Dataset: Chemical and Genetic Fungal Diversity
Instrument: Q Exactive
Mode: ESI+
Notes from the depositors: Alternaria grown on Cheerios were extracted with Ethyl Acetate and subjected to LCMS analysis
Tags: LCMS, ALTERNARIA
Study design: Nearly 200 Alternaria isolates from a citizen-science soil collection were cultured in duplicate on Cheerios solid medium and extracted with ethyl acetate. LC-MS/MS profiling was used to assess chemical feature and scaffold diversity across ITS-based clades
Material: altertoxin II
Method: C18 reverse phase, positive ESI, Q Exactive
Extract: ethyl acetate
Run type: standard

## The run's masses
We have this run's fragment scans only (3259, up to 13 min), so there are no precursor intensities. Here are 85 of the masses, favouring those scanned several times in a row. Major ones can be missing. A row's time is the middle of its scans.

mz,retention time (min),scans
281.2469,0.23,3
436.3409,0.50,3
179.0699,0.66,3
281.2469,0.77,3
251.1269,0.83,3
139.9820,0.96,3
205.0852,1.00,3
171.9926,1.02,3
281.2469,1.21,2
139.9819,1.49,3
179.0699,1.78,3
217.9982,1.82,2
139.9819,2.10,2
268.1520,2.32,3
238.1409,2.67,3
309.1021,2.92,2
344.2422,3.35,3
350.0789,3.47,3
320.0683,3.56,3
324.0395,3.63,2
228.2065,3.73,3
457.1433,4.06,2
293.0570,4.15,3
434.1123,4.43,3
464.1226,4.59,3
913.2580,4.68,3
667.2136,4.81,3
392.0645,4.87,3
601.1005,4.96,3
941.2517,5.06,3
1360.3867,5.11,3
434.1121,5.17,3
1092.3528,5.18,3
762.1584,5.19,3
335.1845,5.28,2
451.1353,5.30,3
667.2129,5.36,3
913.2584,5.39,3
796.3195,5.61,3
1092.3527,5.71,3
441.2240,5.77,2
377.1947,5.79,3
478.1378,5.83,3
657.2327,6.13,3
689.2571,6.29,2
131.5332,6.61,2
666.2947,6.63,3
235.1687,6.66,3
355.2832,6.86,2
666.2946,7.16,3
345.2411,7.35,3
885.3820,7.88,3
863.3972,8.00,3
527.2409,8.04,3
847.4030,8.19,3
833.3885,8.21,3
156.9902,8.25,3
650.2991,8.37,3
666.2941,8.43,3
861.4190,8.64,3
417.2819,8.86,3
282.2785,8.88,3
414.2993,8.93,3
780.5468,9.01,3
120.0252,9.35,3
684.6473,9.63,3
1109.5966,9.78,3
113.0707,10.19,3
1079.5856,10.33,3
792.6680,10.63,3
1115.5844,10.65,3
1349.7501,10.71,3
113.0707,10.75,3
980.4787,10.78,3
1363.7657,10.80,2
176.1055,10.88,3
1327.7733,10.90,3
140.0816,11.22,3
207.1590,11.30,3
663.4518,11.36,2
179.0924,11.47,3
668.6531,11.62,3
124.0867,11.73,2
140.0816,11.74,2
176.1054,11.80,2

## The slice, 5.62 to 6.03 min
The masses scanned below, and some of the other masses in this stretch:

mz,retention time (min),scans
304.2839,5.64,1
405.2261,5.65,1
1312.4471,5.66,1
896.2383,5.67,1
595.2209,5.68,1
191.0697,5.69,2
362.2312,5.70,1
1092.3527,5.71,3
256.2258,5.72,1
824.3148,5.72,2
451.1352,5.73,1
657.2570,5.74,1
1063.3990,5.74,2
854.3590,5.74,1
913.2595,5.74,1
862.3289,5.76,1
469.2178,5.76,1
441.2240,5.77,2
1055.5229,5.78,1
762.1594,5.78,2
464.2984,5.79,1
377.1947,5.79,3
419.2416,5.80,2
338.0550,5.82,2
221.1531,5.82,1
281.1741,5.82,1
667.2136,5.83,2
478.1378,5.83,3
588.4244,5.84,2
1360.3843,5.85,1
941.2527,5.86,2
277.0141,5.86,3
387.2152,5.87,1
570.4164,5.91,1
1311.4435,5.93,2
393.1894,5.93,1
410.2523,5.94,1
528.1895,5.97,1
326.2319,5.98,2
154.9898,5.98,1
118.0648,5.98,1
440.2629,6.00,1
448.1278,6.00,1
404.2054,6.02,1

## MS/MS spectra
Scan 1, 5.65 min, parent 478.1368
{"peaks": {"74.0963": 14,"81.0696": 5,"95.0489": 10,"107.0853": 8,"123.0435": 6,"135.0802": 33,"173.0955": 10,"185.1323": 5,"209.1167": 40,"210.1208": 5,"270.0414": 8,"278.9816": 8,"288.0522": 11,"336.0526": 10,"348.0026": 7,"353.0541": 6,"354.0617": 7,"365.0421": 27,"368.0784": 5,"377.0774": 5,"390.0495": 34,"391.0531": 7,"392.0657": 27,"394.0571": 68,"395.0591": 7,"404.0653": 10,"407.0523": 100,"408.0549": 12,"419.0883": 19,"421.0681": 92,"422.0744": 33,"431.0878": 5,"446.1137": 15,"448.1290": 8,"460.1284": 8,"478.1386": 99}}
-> By mass alone: 135.0802 C9H11O+, 123.0435 C7H7O2+, 107.0853 C8H11+, 95.0489 C6H7O+, 81.0696 C6H9+, 74.0963 C4H12N+.

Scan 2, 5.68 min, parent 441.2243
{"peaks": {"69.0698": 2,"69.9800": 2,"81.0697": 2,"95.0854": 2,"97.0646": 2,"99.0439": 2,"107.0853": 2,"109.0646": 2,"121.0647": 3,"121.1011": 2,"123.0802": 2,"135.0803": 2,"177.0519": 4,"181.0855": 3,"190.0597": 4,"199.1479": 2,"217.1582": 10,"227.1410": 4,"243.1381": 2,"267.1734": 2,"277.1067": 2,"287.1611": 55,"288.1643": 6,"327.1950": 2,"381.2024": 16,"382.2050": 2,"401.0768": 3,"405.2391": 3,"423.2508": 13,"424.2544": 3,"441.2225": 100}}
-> C24H34NaO6+; most likely C24H34O6 as [M+Na]+. No structure assigned.
Peak assignments:
121.0647 C8H9O+
135.0803 C9H11O+
177.0519 C8H10NaO3+
181.0855 C10H13O3+
199.1479 C15H19+
217.1582 C15H21O+
227.1410 C14H20NaO+
287.1611 C16H24NaO3+
381.2024 C22H30NaO4+
441.2225 C24H34NaO6+ (precursor)

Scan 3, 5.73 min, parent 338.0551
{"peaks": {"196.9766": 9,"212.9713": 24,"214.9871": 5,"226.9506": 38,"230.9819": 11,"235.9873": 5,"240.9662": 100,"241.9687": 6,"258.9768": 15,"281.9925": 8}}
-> Likely inorganic or metal-containing ion.

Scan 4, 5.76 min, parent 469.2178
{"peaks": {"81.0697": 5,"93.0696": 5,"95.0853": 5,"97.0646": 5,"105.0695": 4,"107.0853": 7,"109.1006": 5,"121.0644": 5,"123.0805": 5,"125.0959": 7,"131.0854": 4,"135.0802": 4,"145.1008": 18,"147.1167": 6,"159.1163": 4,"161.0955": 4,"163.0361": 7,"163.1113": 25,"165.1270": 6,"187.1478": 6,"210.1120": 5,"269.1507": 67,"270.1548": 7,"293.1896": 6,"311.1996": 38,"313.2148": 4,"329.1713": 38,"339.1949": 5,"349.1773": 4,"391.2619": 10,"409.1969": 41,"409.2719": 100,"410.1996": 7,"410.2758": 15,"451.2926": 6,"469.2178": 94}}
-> C25H34NaO7+; most likely C25H34O7 as [M+Na]+. No structure assigned.
Peak assignments:
81.0697 C6H9+
93.0696 C7H9+
95.0853 C7H11+
97.0646 C6H9O+
107.0853 C8H11+
109.1006 C8H13+
121.0644 C8H9O+
123.0805 C8H11O+
125.0959 C8H13O+
131.0854 C10H11+
135.0802 C9H11O+
145.1008 C11H13+
147.1167 C11H15+
159.1163 C12H15+
161.0955 C11H13O+
163.0361 C7H8NaO3+
163.1113 C11H15O+
165.1270 C11H17O+
187.1478 C14H19+
269.1507 C16H22NaO2+
293.1896 C21H25O+
311.1996 C21H27O2+
313.2148 C21H29O2+
329.1713 C18H26NaO4+
339.1949 C22H27O3+
349.1773 C21H26NaO3+
409.1969 C23H30NaO5+
469.2178 C25H34NaO7+ (precursor)

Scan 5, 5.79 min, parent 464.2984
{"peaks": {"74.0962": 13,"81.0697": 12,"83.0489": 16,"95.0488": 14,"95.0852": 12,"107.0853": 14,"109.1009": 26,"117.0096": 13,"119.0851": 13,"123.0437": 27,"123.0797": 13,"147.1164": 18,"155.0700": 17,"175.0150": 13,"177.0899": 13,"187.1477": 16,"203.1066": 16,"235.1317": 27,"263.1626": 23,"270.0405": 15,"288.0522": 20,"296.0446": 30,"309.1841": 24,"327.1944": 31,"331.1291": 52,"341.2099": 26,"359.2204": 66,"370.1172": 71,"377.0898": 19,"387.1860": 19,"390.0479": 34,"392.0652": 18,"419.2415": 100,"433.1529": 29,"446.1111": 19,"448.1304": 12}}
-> Ion formula probably C26H42NO6+.
Chance of each structure for C26H38O6 [M+NH4]+:
Hydrocortisone valerate, CCCCC(=O)OC1(C(=O)CO)CCC2C3CCC4=CC(=O)CCC4(C)C3C(O)CC21C, p=10%
not listed, p=90%
Peak assignments:
74.0962 C4H12N+
81.0697 C6H9+
83.0489 C5H7O+
95.0488 C6H7O+
95.0852 C7H11+
107.0853 C8H11+
109.1009 C8H13+
119.0851 C9H11+
123.0437 C7H7O2+
123.0797 C8H11O+
147.1164 C11H15+
155.0700 C8H11O3+
177.0899 C11H13O2+
187.1477 C14H19+
203.1066 C13H15O2+
235.1317 C14H19O3+
263.1626 C16H23O3+
359.2204 C22H31O4+
419.2415 C24H35O6+

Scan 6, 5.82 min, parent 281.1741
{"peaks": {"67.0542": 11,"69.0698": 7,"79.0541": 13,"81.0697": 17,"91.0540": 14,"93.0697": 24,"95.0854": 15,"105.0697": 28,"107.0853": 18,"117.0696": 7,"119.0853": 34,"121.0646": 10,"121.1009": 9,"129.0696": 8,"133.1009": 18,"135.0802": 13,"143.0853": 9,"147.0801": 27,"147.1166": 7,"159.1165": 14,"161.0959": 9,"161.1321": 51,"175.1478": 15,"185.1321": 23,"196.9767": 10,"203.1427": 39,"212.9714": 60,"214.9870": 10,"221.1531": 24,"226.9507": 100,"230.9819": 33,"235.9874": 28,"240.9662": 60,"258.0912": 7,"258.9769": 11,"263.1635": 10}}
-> C16H25O4+; most likely C16H24O4 as [M+H]+. No structure assigned.
Peak assignments:
67.0542 C5H7+
69.0698 C5H9+
79.0541 C6H7+
81.0697 C6H9+
91.0540 C7H7+
93.0697 C7H9+
95.0854 C7H11+
105.0697 C8H9+
107.0853 C8H11+
117.0696 C9H9+
119.0853 C9H11+
121.0646 C8H9O+
121.1009 C9H13+
129.0696 C10H9+
133.1009 C10H13+
135.0802 C9H11O+
143.0853 C11H11+
147.0801 C10H11O+
147.1166 C11H15+
159.1165 C12H15+
161.0959 C11H13O+
161.1321 C12H17+
175.1478 C13H19+
185.1321 C14H17+
203.1427 C14H19O+
221.1531 C14H21O2+
263.1635 C16H23O3+

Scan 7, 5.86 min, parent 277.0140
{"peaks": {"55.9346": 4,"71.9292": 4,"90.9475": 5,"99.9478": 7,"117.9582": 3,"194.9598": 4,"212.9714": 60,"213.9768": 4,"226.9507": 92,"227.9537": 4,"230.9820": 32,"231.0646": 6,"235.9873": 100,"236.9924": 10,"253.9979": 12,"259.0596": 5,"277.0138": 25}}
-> Likely inorganic or metal-containing ion.

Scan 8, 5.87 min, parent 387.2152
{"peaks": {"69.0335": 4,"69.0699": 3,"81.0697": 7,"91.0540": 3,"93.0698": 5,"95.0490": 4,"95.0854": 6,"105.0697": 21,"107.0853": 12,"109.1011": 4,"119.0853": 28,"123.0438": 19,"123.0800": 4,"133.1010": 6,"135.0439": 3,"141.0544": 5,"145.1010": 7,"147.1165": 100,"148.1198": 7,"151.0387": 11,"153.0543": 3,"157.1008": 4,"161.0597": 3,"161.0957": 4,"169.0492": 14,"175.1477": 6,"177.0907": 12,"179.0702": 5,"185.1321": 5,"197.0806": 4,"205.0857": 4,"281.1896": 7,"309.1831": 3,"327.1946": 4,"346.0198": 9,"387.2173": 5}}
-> Ion formula probably C23H31O5+.
Peak assignments:
81.0697 C6H9+
93.0698 C7H9+
95.0854 C7H11+
105.0697 C8H9+
107.0853 C8H11+
109.1011 C8H13+
119.0853 C9H11+
123.0438 C7H7O2+
133.1010 C10H13+
141.0544 C7H9O3+
145.1010 C11H13+
147.1165 C11H15+
151.0387 C8H7O3+
169.0492 C8H9O4+
175.1477 C13H19+
177.0907 C11H13O2+
179.0702 C10H11O3+
185.1321 C14H17+
281.1896 C20H25O+
327.1946 C21H27O3+
387.2173 C23H31O5+ (precursor)

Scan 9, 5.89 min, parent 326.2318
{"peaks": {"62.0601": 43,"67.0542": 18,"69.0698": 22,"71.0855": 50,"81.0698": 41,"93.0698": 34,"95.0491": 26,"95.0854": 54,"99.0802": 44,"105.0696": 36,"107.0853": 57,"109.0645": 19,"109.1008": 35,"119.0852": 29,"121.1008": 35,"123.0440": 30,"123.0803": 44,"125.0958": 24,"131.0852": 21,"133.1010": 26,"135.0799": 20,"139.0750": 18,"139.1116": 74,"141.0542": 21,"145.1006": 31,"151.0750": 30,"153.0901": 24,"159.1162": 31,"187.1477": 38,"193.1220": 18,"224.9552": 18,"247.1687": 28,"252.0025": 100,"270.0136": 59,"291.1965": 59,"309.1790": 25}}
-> Composition C18H32NO4+; not identified further.
Peak assignments:
67.0542 C5H7+
69.0698 C5H9+
71.0855 C5H11+
81.0698 C6H9+
93.0698 C7H9+
95.0491 C6H7O+
95.0854 C7H11+
99.0802 C6H11O+
105.0696 C8H9+
107.0853 C8H11+
109.0645 C7H9O+
109.1008 C8H13+
119.0852 C9H11+
121.1008 C9H13+
123.0440 C7H7O2+
123.0803 C8H11O+
125.0958 C8H13O+
131.0852 C10H11+
133.1010 C10H13+
135.0799 C9H11O+
139.0750 C8H11O2+
139.1116 C9H15O+
141.0542 C7H9O3+
145.1006 C11H13+
151.0750 C9H11O2+
153.0901 C9H13O2+
159.1162 C12H15+
193.1220 C12H17O2+
247.1687 C16H23O2+

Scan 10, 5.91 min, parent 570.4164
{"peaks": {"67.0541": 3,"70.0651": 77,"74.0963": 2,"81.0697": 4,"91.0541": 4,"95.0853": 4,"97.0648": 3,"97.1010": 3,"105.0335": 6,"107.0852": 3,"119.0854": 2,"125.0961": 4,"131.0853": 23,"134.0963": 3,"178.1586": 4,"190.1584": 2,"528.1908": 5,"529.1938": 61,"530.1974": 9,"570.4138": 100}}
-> By mass alone: 131.0853 C10H11+, 81.0697 C6H9+, 70.0651 C4H8N+.

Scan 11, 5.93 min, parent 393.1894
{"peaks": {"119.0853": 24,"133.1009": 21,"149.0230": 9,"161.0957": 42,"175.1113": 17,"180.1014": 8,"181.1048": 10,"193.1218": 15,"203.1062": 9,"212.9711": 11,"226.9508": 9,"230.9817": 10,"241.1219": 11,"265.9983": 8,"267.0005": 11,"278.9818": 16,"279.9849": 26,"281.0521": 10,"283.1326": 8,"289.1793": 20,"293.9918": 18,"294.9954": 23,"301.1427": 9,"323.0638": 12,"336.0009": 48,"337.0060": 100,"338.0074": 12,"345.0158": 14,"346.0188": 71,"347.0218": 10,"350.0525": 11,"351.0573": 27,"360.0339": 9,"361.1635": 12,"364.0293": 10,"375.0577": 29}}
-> Precursor loses CH4O to 361.1635. By mass alone: 133.1009 C10H13+, 119.0853 C9H11+.

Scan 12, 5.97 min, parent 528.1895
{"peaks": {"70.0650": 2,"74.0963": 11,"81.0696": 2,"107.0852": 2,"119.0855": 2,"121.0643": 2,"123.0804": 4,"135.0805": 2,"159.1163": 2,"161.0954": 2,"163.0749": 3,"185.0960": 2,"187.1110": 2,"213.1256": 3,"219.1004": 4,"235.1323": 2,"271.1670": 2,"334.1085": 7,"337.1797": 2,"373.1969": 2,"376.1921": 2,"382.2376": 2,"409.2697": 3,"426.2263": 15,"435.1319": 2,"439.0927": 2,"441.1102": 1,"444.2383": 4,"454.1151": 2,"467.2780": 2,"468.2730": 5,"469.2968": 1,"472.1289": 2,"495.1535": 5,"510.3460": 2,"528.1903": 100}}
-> Ion formula probably C29H24FN7NaO+. This scan alone may not settle the call.
Peak assignments:
70.0650 C4H8N+
74.0963 C4H12N+
81.0696 C6H9+
107.0852 C8H11+
121.0643 C8H9O+
123.0804 C8H11O+
135.0805 C9H11O+
159.1163 C12H15+
161.0954 C11H13O+
185.0960 C13H13O+
187.1110 C13H15O+
213.1256 C8H14FN6+
219.1004 C9H13FN4Na+
441.1102 C26H15FN4NaO+
472.1289 C25H16FN7NaO+
528.1903 C29H24FN7NaO+ (precursor)

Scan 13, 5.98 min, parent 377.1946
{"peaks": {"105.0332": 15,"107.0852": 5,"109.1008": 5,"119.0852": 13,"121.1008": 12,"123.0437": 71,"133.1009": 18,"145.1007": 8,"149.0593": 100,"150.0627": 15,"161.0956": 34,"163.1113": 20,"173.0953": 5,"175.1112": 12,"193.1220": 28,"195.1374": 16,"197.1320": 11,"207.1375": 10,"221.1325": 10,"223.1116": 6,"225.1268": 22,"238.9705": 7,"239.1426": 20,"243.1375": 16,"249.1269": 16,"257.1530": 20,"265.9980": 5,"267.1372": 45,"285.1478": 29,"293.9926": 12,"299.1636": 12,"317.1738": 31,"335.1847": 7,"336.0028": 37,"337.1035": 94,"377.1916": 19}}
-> C21H29O6+; most likely C21H28O6 as [M+H]+. No structure assigned.
Peak assignments:
105.0332 C7H5O+
107.0852 C8H11+
109.1008 C8H13+
119.0852 C9H11+
121.1008 C9H13+
123.0437 C7H7O2+
133.1009 C10H13+
145.1007 C11H13+
149.0593 C9H9O2+
161.0956 C11H13O+
163.1113 C11H15O+
173.0953 C12H13O+
175.1112 C12H15O+
193.1220 C12H17O2+
195.1374 C12H19O2+
197.1320 C15H17+
207.1375 C13H19O2+
225.1268 C16H17O+
239.1426 C17H19O+
243.1375 C16H19O2+
249.1269 C18H17O+
257.1530 C17H21O2+
267.1372 C18H19O2+
285.1478 C18H21O3+
299.1636 C19H23O3+
317.1738 C19H25O4+
335.1847 C19H27O5+
377.1916 C21H29O6+ (precursor)

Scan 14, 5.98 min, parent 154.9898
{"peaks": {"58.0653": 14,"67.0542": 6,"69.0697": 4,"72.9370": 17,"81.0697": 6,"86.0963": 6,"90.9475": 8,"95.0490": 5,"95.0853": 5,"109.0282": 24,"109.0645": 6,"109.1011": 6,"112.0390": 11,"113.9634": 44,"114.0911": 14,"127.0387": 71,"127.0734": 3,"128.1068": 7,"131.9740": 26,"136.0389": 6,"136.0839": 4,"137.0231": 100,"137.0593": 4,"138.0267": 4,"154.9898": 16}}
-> Reads as iron adduct ion (FeC4H7N2O+). This scan alone may not settle the call.

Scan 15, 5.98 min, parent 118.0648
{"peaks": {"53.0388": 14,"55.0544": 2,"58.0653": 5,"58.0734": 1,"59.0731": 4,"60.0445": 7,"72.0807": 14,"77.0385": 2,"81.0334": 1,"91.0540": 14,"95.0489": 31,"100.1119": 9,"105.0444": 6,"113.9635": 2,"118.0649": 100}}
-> Composition C8H8N+; not identified further.

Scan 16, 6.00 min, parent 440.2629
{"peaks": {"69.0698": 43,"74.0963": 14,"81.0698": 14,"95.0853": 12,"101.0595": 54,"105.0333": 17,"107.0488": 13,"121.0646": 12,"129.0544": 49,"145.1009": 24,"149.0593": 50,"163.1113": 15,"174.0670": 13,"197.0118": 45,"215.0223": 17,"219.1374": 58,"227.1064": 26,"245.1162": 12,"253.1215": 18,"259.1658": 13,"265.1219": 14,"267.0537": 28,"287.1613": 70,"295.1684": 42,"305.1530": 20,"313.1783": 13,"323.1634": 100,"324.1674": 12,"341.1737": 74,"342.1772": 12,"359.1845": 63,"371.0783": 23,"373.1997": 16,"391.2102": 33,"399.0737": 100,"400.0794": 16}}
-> C23H38NO7+; most likely C23H34O7 as [M+NH4]+. No structure assigned.
Peak assignments:
69.0698 C5H9+
81.0698 C6H9+
95.0853 C7H11+
101.0595 C5H9O2+
105.0333 C7H5O+
107.0488 C7H7O+
121.0646 C8H9O+
129.0544 C6H9O3+
145.1009 C11H13+
149.0593 C9H9O2+
163.1113 C11H15O+
174.0670 C11H10O2+•
219.1374 C14H19O2+
227.1064 C15H15O2+
295.1684 C20H23O2+
313.1783 C20H25O3+
323.1634 C21H23O3+
341.1737 C21H25O4+
359.1845 C21H27O5+
373.1997 C22H29O5+
391.2102 C22H31O6+

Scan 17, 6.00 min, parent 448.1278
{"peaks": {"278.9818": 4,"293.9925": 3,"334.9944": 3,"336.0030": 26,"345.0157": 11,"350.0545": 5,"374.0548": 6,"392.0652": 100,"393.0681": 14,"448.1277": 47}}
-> Likely metal adduct ion.

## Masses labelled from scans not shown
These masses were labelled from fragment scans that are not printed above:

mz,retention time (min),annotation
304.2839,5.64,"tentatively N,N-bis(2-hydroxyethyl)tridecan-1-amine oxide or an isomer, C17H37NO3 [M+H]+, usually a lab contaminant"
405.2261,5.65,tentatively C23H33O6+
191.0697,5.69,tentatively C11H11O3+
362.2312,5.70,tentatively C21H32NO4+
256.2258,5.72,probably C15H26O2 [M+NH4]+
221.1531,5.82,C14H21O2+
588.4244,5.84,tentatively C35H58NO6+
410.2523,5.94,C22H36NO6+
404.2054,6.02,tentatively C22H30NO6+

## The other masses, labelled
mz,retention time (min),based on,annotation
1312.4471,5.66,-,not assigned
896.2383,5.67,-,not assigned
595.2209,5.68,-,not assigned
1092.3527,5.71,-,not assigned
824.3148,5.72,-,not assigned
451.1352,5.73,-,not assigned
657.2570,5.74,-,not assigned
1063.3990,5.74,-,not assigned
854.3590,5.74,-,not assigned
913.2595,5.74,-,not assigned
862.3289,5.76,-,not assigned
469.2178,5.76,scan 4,probably C25H34O7 [M+Na]+
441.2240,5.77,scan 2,probably C24H34O6 [M+Na]+
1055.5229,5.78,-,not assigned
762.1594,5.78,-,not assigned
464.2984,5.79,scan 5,tentatively C26H42NO6+
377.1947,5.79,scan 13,probably C21H28O6 [M+H]+
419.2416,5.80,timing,probably [M+H]+ of the molecule that gives 441.2240 (C24H34O6)
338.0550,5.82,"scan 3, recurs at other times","probably an inorganic or metal-containing ion (perhaps background, or a peak's tail)"
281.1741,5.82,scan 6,probably C16H24O4 [M+H]+
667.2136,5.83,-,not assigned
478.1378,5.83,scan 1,not assigned
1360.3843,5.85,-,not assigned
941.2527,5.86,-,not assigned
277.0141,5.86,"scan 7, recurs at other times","probably an inorganic or metal-containing ion (perhaps background, or a peak's tail)"
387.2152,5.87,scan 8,tentatively C23H31O5+
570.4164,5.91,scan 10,not assigned
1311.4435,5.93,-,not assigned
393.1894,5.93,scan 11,not assigned
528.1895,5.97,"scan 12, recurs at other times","tentatively C29H24FN7NaO+ (perhaps background, or a peak's tail)"
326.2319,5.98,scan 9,C18H32NO4+
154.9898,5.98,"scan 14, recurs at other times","probably an iron adduct ion (perhaps background, or a peak's tail)"
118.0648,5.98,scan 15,probably C8H8N+
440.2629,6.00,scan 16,probably C23H34O7 [M+NH4]+
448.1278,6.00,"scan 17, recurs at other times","probably a metal adduct ion (perhaps background, or a peak's tail)"

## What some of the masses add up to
- At 5.77 min, 2 masses probably come from one molecule, C24H34O6: 441.2240 [M+Na]+ and 419.2416 [M+H]+.